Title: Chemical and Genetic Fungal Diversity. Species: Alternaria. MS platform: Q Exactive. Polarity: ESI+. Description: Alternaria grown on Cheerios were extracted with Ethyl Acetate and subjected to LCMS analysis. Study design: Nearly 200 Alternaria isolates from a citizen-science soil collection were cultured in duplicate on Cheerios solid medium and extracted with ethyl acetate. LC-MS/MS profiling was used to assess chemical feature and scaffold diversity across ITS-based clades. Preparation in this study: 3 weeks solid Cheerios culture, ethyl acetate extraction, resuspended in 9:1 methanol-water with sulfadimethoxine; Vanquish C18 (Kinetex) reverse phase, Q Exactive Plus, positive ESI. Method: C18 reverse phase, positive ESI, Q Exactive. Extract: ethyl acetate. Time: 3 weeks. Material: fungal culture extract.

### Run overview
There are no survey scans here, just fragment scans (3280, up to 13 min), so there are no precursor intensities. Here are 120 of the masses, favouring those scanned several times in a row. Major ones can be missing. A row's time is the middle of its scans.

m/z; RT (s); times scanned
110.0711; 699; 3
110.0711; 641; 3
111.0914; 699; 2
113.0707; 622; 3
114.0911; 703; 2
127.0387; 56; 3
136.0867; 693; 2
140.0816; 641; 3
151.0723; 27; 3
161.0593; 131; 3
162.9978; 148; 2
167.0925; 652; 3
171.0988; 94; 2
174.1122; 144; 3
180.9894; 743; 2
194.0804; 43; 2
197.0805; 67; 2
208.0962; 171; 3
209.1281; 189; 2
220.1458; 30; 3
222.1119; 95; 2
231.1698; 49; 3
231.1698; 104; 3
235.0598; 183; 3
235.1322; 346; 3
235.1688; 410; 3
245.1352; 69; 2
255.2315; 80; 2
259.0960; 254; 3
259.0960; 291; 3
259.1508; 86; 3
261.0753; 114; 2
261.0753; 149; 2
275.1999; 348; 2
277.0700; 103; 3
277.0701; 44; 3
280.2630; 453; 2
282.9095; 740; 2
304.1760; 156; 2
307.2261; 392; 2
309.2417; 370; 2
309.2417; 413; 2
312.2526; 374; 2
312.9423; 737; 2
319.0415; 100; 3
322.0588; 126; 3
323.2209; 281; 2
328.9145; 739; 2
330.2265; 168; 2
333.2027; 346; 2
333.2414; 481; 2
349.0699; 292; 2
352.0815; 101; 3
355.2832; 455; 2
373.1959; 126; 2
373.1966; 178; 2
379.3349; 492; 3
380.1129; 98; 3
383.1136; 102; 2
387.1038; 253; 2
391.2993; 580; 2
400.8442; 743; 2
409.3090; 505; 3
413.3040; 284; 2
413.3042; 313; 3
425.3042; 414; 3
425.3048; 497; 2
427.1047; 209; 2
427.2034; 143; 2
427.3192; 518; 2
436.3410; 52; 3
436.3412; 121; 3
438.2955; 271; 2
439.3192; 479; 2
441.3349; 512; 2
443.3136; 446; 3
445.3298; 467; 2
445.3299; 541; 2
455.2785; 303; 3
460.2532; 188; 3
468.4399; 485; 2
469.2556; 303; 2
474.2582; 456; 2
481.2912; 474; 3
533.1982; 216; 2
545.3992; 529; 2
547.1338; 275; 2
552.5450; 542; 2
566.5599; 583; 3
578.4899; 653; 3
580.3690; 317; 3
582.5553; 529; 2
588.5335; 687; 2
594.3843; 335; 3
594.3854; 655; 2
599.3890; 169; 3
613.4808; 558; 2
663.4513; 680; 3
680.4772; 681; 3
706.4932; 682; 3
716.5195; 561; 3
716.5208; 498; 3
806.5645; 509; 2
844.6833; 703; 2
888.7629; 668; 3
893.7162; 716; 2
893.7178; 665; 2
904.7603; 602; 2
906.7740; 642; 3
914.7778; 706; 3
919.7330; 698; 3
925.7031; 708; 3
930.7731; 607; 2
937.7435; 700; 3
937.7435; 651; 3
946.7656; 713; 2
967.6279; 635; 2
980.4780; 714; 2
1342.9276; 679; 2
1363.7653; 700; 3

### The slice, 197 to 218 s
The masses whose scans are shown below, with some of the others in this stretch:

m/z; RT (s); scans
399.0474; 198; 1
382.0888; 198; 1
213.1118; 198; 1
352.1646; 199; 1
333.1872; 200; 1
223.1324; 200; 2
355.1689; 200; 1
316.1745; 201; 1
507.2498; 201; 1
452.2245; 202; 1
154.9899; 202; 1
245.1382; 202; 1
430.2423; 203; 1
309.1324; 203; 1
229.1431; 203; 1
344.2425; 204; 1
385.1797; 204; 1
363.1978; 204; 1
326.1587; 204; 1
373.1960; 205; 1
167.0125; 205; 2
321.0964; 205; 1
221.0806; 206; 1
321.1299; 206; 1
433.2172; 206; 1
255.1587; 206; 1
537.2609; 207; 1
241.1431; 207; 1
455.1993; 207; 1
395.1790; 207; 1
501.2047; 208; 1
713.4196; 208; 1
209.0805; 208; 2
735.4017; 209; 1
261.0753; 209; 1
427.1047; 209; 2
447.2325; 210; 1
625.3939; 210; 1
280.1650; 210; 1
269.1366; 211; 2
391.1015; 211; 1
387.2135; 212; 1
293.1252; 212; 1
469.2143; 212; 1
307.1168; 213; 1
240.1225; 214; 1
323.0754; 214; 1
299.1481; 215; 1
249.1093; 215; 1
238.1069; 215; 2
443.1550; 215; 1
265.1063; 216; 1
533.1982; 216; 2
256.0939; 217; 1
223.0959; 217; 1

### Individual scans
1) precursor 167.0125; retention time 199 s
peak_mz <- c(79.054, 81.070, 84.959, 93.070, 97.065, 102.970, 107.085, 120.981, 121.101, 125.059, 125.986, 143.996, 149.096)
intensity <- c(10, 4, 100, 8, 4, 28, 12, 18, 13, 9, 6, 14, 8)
Likely inorganic or metal-containing ion. Estimated probability 0.80.

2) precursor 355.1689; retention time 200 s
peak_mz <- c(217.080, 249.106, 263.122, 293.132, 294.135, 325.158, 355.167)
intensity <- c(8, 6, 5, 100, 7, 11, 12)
Best ion formula, uncertain: C12H24N6NaO5+. Estimated probability 0.67.
Possible structures for C12H24N6O5 [M+Na]+ (probability): COCN(COC)c1nc(NCO)nc(N(COC)COC)n1 (20%) | COCNc1nc(N(CO)COC)nc(N(COC)COC)n1 (15%) | something else (65%)
Assigned peaks: 249.106: C8H14N6NaO2+ loss of C4H10O3 | 263.122: C9H16N6NaO2+ loss of C3H8O3 | 293.132: C10H18N6NaO3+ loss of C2H6O2 | 325.158: C11H22N6NaO4+ loss of CH2O | 355.167: precursor

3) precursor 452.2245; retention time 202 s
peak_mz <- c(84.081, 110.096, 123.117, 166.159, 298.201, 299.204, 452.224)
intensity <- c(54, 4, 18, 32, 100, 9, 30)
[M+Na]+ of C21H35NO8; best candidate, uncertain: COC(=O)CCC(=O)OCCN1C(C)(C)CC(OC(=O)CCC(=O)OC)CC1(C)C. Estimated probability 0.52.
Possible structures for C21H35NO8 [M+Na]+ (probability): COC(=O)CCC(=O)OCCN1C(C)(C)CC(OC(=O)CCC(=O)OC)CC1(C)C (52%) | something else (48%)
Assigned peaks: 84.081: C5H10N+ | 110.096: C7H12N+ | 123.117: C9H15+ | 166.159: C11H20N+ | 298.201: C16H28NO4+ loss of C5H7NaO4 | 452.224: precursor

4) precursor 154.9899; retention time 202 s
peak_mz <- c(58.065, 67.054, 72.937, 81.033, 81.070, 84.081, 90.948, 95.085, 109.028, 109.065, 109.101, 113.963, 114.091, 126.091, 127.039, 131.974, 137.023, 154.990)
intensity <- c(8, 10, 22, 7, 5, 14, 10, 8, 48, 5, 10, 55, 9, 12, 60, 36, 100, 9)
Reads as iron adduct ion (FeC4H7N2O+). This scan alone may not settle the call. Estimated probability 0.91.

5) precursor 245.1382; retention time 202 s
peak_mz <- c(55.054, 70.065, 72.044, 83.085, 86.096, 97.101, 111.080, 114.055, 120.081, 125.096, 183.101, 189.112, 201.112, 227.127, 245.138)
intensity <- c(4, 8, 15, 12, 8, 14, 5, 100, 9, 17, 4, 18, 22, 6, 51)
Best ion formula, uncertain: C12H21O5+. This scan alone may not settle the call.

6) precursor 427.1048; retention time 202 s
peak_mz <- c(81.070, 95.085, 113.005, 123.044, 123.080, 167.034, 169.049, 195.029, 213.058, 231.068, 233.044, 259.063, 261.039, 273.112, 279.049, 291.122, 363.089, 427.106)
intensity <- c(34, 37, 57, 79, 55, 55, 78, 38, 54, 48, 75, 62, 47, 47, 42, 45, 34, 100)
Ion formula C19H23O9S+; adduct and structure open. Estimated probability 0.99.
Assigned peaks: 81.070: C6H9+ | 95.085: C7H11+ | 113.005: C5H5OS+ | 123.044: C7H7O2+ | 123.080: C8H11O+ | 167.034: C8H7O4+ | 169.049: C8H9O4+ | 195.029: C9H7O5+ | 213.058: C10H13O3S+ | 231.068: C10H15O4S+ loss of C9H8O5 | 233.044: C12H9O5+ loss of C7H14O4S | 259.063: C11H15O5S+ loss of C8H8O4 | 261.039: C13H9O6+ loss of C6H14O3S | 273.112: C16H17O4+ loss of C3H6O5S | 279.049: C13H11O7+ loss of C6H12O2S | 291.122: C16H19O5+ loss of C3H4O4S | 363.089: C18H19O6S+ loss of CH2O2 + H2O | 427.106: precursor

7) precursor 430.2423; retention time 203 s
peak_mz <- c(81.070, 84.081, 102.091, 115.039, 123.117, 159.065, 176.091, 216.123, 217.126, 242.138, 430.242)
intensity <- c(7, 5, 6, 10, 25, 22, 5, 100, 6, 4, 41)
Comes out with scan 3, and together they fit one molecule, C21H35NO8, as [M+Na]+ there and [M+H]+ here. Likely COC(=O)CCC(=O)OCCN1C(C)(C)CC(OC(=O)CCC(=O)OC)CC1(C)C (C21H35NO8, [M+H]+). Estimated probability 0.78. Class: Carboxylic acids and derivatives.
Possible structures for C21H35NO8 [M+H]+ (probability): COC(=O)CCC(=O)OCCN1C(C)(C)CC(OC(=O)CCC(=O)OC)CC1(C)C (78%) | something else (22%)
Assigned peaks: 81.070: C6H9+ | 84.081: C5H10N+ tetrahydropyridinium (piperidine type) | 102.091: C5H12NO+ | 115.039: C5H7O3+ (*C(=O)CCC(=O)OC) | 123.117: C9H15+ | 159.065: C7H11O4+ (*CCOC(=O)CCC(=O)OC) | 176.091: C7H14NO4+ | 216.123: C10H18NO4+ | 242.138: C12H20NO4+ loss of C9H16O4 | 430.242: precursor

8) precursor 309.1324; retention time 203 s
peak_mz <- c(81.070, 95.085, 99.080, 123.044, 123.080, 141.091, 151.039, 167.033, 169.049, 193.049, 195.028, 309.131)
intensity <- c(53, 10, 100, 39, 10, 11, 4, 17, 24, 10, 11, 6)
Ion formula C16H21O6+; adduct and structure open. Estimated probability 1.00.
Assigned peaks: 81.070: C6H9+ | 95.085: C7H11+ | 99.080: C6H11O+ | 123.044: C7H7O2+ loss of C9H14O4 | 123.080: C8H11O+ loss of C8H10O5 | 141.091: C8H13O2+ loss of C8H8O4 | 151.039: C8H7O3+ loss of C8H14O3 | 167.033: C8H7O4+ loss of C8H14O2 | 169.049: C8H9O4+ loss of C8H12O2 | 193.049: C10H9O4+ loss of C6H12O2 | 195.028: C9H7O5+ loss of C7H14O | 309.131: precursor

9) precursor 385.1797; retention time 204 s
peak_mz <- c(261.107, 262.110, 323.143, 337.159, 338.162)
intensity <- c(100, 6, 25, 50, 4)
Best ion formula, uncertain: C13H26N6NaO6+. Estimated probability 0.67.
Possible structures for C13H26N6O6 [M+Na]+ (probability): COCN(COC)c1nc(N(CO)CO)nc(N(COC)COC)n1 (32%) | COCN(CO)c1nc(N(CO)COC)nc(N(COC)COC)n1 (12%) | something else (56%)
Assigned peaks: 261.107: C8H15N5O5+• | 323.143: C11H20N6NaO4+ loss of C2H6O2 | 337.159: C12H22N6NaO4+ loss of CH4O2

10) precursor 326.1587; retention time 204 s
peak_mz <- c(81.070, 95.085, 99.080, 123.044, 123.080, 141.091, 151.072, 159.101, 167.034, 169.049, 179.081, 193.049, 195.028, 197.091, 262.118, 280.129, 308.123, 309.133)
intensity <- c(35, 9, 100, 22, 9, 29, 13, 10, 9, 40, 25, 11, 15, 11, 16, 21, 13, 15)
[M+NH4]+ of C16H20O6; best candidate, uncertain: 11-Hydroxycurvularin, CC1CCCC(O)CC(=O)c2c(O)cc(O)cc2CC(=O)O1. Estimated probability 0.52.
Possible structures for C16H20O6 [M+NH4]+ (probability): 11-Hydroxycurvularin, CC1CCCC(O)CC(=O)c2c(O)cc(O)cc2CC(=O)O1 (52%) | Sumalactone A, CC(O)CC1CCCC(=O)c2c(O)cc(O)cc2CC(=O)O1 (4%) | Curvulone C, CC1CCCC(CC(=O)c2c(O)cc(O)cc2CC(=O)O)O1 (3%) | something else (41%)
Assigned peaks: 81.070: C6H9+ | 95.085: C7H11+ | 99.080: C6H11O+ | 123.044: C7H7O2+ | 123.080: C8H11O+ | 141.091: C8H13O2+ loss of C8H11NO4 | 159.101: C8H15O3+ loss of C8H9NO3 | 167.034: C8H7O4+ loss of C8H17NO2 | 169.049: C8H9O4+ loss of C8H15NO2 | 193.049: C10H9O4+ loss of C6H15NO2 | 195.028: C9H7O5+ loss of C7H17NO | 309.133: C16H21O6+ loss of NH3

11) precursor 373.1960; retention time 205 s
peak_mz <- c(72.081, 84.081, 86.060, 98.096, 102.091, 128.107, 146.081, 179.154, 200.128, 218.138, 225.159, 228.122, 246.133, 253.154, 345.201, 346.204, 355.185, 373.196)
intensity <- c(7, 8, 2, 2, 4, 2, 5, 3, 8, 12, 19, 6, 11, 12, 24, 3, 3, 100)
Likely formula C17H28N2O7 ([M+H]+, ion C17H29N2O7+). Estimated probability 0.84.
Assigned peaks: 72.081: C4H10N+ | 84.081: C5H10N+ | 86.060: C4H8NO+ | 98.096: C6H12N+ | 102.091: C5H12NO+ | 128.107: C7H14NO+ | 146.081: C6H12NO3+ | 179.154: C11H19N2+ loss of C6H10O7 | 200.128: C10H18NO3+ loss of C7H11NO4 | 218.138: C10H20NO4+ loss of C7H9NO3 | 225.159: C12H21N2O2+ loss of C5H8O5 | 228.122: C11H18NO4+ loss of C6H11NO3 | 246.133: C11H20NO5+ loss of C6H9NO2 | 253.154: C13H21N2O3+ loss of C4H8O4 | 345.201: C16H29N2O6+ loss of CO | 355.185: C17H27N2O6+ loss of H2O | 373.196: precursor

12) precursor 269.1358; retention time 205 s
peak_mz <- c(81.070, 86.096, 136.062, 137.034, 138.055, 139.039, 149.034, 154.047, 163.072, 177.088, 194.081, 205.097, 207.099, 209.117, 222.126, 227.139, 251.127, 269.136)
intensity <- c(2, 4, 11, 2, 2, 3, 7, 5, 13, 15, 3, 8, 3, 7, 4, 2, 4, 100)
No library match. No confident formula. Small ions: 136.062 C5H6N5+, 86.096 C5H12N+, 81.070 C6H9+. Commonly read as 136.062 (protonated adenine), 86.096 (leucine or isoleucine immonium), though other structures fit.

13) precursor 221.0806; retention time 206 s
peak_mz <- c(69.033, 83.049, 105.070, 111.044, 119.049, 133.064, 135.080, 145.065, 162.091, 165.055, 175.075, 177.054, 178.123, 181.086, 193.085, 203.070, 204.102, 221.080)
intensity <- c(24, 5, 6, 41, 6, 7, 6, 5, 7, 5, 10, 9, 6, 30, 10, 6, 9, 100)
Ion formula C12H13O4+; adduct and structure open. Estimated probability 0.99.
Assigned peaks: 69.033: C4H5O+ loss of C8H8O3 | 83.049: C5H7O+ loss of C7H6O3 | 105.070: C8H9+ loss of C4H4O4 | 111.044: C6H7O2+ loss of C6H6O2 | 119.049: C8H7O+ loss of C4H6O3 | 133.064: C9H9O+ loss of C3H4O3 | 135.080: C9H11O+ loss of C3H2O3 | 145.065: C10H9O+ loss of C2H4O3 | 165.055: C9H9O3+ loss of C3H4O | 175.075: C11H11O2+ loss of CH2O2 | 177.054: C10H9O3+ loss of C2H4O | 193.085: C11H13O3+ loss of CO | 203.070: C12H11O3+ loss of H2O | 221.080: precursor

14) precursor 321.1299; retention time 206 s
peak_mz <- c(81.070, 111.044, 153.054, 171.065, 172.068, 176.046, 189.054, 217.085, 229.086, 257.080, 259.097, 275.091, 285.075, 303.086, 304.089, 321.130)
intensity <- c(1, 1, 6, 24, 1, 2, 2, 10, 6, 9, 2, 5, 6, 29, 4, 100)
Best ion formula, uncertain: C15H22NaO6+.

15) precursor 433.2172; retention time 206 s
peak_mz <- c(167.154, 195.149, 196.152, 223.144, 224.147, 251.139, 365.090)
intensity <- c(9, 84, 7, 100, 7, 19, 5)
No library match. Tentative formulas, best first: C19H33N2O9+, score 0.40. Small ions: 167.154 C10H19N2+.

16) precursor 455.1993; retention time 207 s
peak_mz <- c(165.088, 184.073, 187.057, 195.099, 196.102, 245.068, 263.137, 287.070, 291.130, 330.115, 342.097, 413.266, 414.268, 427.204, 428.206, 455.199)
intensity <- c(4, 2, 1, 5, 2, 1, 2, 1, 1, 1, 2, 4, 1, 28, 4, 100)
Best ion formula, uncertain: C19H32N2NaO9+. Estimated probability 0.51.
Assigned peaks: 165.088: C8H14NaO2+ | 187.057: C6H12NaO5+ | 195.099: C9H16NaO3+ | 263.137: C12H20N2NaO3+ loss of C7H12O6 | 291.130: C13H20N2NaO4+ loss of C6H12O5 | 330.115: C12H21NNaO8+ loss of C7H11NO | 427.204: C18H32N2NaO8+ loss of CO | 455.199: precursor

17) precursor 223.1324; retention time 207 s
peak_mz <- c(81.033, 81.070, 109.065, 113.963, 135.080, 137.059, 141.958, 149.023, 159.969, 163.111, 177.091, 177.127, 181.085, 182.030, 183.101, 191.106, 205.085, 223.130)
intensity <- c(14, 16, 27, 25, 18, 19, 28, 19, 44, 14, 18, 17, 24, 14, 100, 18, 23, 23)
Ion formula C13H19O3+; adduct and structure open. Estimated probability 0.98.
Possible structures for C13H18O3 [M+H]+ (probability): CC(=O)OC1CCCC2=CC(=O)CCC21C (9%) | Methyl 3-epi-4,5-didehydrojasmonate, CCC=CCC1C(=O)C=CC1CC(=O)OC (5%) | something else (86%)
Assigned peaks: 81.033: C5H5O+ loss of C8H14O2 | 81.070: C6H9+ loss of C7H10O3 | 109.065: C7H9O+ loss of C6H10O2 | 135.080: C9H11O+ loss of C4H8O2 | 137.059: C8H9O2+ loss of C5H10O | 163.111: C11H15O+ loss of C2H4O2 | 177.091: C11H13O2+ loss of C2H6O | 177.127: C12H17O+ loss of CH2O2 | 181.085: C10H13O3+ loss of C3H6 | 183.101: C10H15O3+ loss of C3H4 | 191.106: C12H15O2+ loss of CH4O | 223.130: precursor

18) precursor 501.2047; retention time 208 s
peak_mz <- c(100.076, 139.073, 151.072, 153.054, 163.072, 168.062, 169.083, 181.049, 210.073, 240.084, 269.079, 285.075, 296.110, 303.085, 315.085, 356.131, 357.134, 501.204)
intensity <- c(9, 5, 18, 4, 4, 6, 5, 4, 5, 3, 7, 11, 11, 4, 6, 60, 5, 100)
Likely formula C20H34N2O11 ([M+Na]+, ion C20H34N2NaO11+). Estimated probability 0.70.
Assigned peaks: 100.076: C5H10NO+ | 139.073: C6H12NaO2+ | 151.072: C7H12NaO2+ | 153.054: C8H9O3+ | 163.072: C8H12NaO2+ | 168.062: C6H11NNaO3+ | 169.083: C7H14NaO3+ | 181.049: C9H9O4+ | 210.073: C8H13NNaO4+ | 240.084: C9H15NNaO5+ | 269.079: C16H13O4+ | 296.110: C12H19NNaO6+ | 315.085: C17H15O6+ | 356.131: C14H23NNaO8+ loss of C6H11NO3 | 501.204: precursor

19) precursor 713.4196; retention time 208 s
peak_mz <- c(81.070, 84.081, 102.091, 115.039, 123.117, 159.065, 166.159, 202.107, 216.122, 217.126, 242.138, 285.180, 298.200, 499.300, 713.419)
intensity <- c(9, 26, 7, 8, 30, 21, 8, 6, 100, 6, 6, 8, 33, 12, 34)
Best ion formula, uncertain: C36H61N2O12+. Estimated probability 0.67.
Assigned peaks: 81.070: C6H9+ | 84.081: C5H10N+ | 102.091: C5H12NO+ | 115.039: C5H7O3+ | 123.117: C9H15+ | 159.065: C7H11O4+ | 166.159: C11H20N+ | 202.107: C9H16NO4+ | 216.122: C10H18NO4+ | 242.138: C12H20NO4+ | 285.180: C14H25N2O4+ | 298.200: C16H28NO4+ | 499.300: C25H43N2O8+ | 713.419: precursor

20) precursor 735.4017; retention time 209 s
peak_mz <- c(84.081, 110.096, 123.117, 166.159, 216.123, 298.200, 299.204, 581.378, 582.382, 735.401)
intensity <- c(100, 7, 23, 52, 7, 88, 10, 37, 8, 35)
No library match. No confident formula. Small ions: 166.159 C11H20N+, 123.117 C9H15+, 110.096 C7H12N+, 84.081 C5H10N+. Commonly read as 84.081 (lysine or pipecolate immonium), though other structures fit.

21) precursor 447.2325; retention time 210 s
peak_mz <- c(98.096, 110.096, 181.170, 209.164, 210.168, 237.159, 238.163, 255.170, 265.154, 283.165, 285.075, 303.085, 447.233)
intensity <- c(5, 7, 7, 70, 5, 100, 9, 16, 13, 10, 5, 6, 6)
Best ion formula, uncertain: C20H35N2O9+. This ion alone may not settle the call. Estimated probability 0.55.
Assigned peaks: 98.096: C6H12N+ | 110.096: C7H12N+ | 181.170: C11H21N2+ | 209.164: C12H21N2O+ | 237.159: C13H21N2O2+ | 255.170: C13H23N2O3+ loss of C7H12O6 | 265.154: C14H21N2O3+ loss of C6H14O6 | 283.165: C14H23N2O4+ loss of C6H12O5 | 447.233: precursor

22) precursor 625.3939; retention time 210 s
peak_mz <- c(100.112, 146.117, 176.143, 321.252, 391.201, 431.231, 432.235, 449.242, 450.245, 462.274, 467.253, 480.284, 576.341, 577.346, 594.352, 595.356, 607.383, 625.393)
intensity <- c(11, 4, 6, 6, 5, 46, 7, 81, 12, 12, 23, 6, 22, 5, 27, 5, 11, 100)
Likely formula C35H52N4O6 ([M+H]+, ion C35H53N4O6+). Estimated probability 0.83.
Possible structures for C35H52N4O6 [M+H]+ (probability): Citrinadin A, CNC12CN3C(C)CC(OC(=O)C(C(C)C)N(C)C)CC3CC1(O)C(C)(C)C1(C2)C(=O)Nc2c(C(=O)C3OC3(C)C)cccc21 (43%) | CCC(C)C(NC)C(=O)OC1CC(C)N2CC3(NC)CC4(C(=O)Nc5c(C(=O)C6OC6(C)C)cccc54)C(C)(C)C3(O)CC2C1 (in silico) (3%) | something else (54%)
Assigned peaks: 100.112: C6H14N+ | 146.117: C7H16NO2+ | 176.143: C12H18N+ | 321.252: C19H33N2O2+ | 391.201: C24H27N2O3+ | 449.242: C27H33N2O4+ loss of C8H20N2O2 | 462.274: C28H36N3O3+ loss of C7H17NO3 | 467.253: C27H35N2O5+ loss of C8H18N2O | 480.284: C28H38N3O4+ loss of C7H15NO2 | 576.341: C34H46N3O5+ | 594.352: C34H48N3O6+ loss of CH5N | 607.383: C35H51N4O5+ loss of H2O | 625.393: precursor

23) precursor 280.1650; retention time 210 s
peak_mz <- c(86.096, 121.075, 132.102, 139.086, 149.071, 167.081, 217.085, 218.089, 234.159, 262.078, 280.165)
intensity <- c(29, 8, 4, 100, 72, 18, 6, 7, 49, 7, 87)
Likely formula C14H21N3O3 ([M+H]+, ion C14H22N3O3+). Estimated probability 0.86.
Assigned peaks: 86.096: C5H12N+ loss of C9H10N2O3 | 121.075: C7H9N2+ loss of C7H13NO3 | 132.102: C6H14NO2+ loss of C8H8N2O | 139.086: C7H11N2O+ loss of C7H11NO2 | 149.071: C8H9N2O+ loss of C6H13NO2 | 167.081: C8H11N2O2+ loss of C6H11NO | 234.159: C13H20N3O+ loss of CH2O2 | 280.165: precursor

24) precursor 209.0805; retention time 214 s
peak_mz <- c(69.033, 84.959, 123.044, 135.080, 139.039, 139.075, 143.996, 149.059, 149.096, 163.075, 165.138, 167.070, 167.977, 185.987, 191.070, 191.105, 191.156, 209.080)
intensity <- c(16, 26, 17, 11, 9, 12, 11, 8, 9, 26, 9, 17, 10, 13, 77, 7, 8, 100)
Ion formula C11H13O4+; adduct and structure open. Estimated probability 1.00.
Assigned peaks: 69.033: C4H5O+ loss of C7H8O3 | 123.044: C7H7O2+ loss of C4H6O2 | 135.080: C9H11O+ loss of C2H2O3 | 139.039: C7H7O3+ loss of C4H6O | 139.075: C8H11O2+ loss of C3H2O2 | 149.059: C9H9O2+ loss of C2H4O2 | 163.075: C10H11O2+ loss of CH2O2 | 167.070: C9H11O3+ loss of C2H2O | 191.070: C11H11O3+ loss of H2O | 209.080: precursor

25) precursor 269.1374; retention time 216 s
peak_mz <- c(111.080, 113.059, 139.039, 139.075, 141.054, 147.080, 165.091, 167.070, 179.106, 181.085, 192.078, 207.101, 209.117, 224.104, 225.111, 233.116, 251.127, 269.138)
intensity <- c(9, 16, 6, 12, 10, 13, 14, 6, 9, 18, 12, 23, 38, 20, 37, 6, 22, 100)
Ion formula C14H21O5+; adduct and structure open. Estimated probability 1.00.
Assigned peaks: 111.080: C7H11O+ loss of C7H10O4 | 113.059: C6H9O2+ loss of C8H12O3 | 139.039: C7H7O3+ loss of C7H14O2 | 139.075: C8H11O2+ loss of C6H10O3 | 141.054: C7H9O3+ loss of C7H12O2 | 147.080: C10H11O+ loss of C4H10O4 | 165.091: C10H13O2+ loss of C4H8O3 | 167.070: C9H11O3+ loss of C5H10O2 | 179.106: C11H15O2+ loss of C3H6O3 | 181.085: C10H13O3+ loss of C4H8O2 | 192.078: C11H12O3+• | 207.101: C12H15O3+ loss of C2H6O2 | 209.117: C12H17O3+ loss of C2H4O2 | 224.104: C12H16O4+• | 225.111: C12H17O4+ loss of C2H4O | 233.116: C14H17O3+ loss of 2 H2O | 251.127: C14H19O4+ loss of H2O | 269.138: precursor

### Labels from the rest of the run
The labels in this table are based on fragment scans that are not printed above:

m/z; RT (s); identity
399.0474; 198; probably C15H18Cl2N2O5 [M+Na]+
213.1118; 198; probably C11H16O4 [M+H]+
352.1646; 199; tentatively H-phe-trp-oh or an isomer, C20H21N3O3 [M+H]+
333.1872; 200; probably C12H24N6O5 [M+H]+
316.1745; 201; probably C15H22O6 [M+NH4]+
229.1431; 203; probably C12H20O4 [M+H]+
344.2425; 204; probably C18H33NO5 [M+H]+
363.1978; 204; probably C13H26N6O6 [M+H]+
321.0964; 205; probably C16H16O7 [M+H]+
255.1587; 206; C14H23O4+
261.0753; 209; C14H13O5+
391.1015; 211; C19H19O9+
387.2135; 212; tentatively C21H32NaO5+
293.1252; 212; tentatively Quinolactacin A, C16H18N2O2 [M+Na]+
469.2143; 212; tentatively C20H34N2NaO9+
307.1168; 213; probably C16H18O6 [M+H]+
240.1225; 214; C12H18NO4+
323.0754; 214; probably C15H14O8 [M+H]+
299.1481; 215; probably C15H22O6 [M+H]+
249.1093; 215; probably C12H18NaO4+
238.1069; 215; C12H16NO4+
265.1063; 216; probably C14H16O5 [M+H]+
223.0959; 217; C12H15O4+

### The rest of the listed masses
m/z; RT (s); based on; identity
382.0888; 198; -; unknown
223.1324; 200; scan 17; C13H19O3+
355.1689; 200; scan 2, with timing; probably [M+Na]+ of the molecule that gives 333.1872 (C12H24N6O5)
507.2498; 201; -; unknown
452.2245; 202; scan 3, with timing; probably [M+Na]+ of the molecule that gives 430.2423 (C21H35NO8), usually a lab contaminant
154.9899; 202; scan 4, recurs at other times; probably an iron adduct ion (perhaps background, or a peak's tail)
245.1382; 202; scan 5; tentatively C12H21O5+
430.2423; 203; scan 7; likely COC(=O)CCC(=O)OCCN1C(C)(C)CC(OC(=O)CCC(=O)OC)CC1(C)C, C21H35NO8 [M+H]+, usually a lab contaminant
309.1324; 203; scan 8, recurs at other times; C16H21O6+ (perhaps background, or a peak's tail)
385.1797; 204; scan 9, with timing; probably [M+Na]+ of the molecule that gives 363.1978 (C13H26N6O6)
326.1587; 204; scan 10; tentatively 11-Hydroxycurvularin, C16H20O6 [M+NH4]+
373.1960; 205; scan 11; probably C17H28N2O7 [M+H]+
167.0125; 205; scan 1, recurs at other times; probably an inorganic or metal-containing ion (perhaps background, or a peak's tail)
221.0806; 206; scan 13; C12H13O4+
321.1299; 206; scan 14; tentatively C15H22NaO6+
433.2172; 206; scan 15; unknown
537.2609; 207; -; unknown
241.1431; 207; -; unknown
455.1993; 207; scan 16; tentatively C19H32N2NaO9+
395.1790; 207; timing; probably [M+Na]+ of the molecule that gives 373.1960 (C17H28N2O7)
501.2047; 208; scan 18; probably C20H34N2O11 [M+Na]+
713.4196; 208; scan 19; tentatively C36H61N2O12+
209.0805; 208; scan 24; C11H13O4+
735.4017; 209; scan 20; unknown
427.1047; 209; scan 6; C19H23O9S+
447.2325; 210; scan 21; tentatively C20H35N2O9+
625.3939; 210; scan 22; probably C35H52N4O6 [M+H]+
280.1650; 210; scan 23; probably C14H21N3O3 [M+H]+
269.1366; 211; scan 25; C14H21O5+
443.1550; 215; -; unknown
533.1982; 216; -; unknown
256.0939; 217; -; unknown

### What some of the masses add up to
- At 200 s, 2 masses probably come from one molecule, C12H24N6O5: 333.1872 [M+H]+ and 355.1689 [M+Na]+.
- At 203 s, 2 masses probably come from one molecule, likely COC(=O)CCC(=O)OCCN1C(C)(C)CC(OC(=O)CCC(=O)OC)CC1(C)C (C21H35NO8), usually a lab contaminant: 430.2423 [M+H]+ and 452.2245 [M+Na]+.
- At 204 s, 2 masses probably come from one molecule, C13H26N6O6: 363.1978 [M+H]+ and 385.1797 [M+Na]+.
- At 205 s, 2 masses probably come from one molecule, C17H28N2O7: 373.1960 [M+H]+ and 395.1790 [M+Na]+.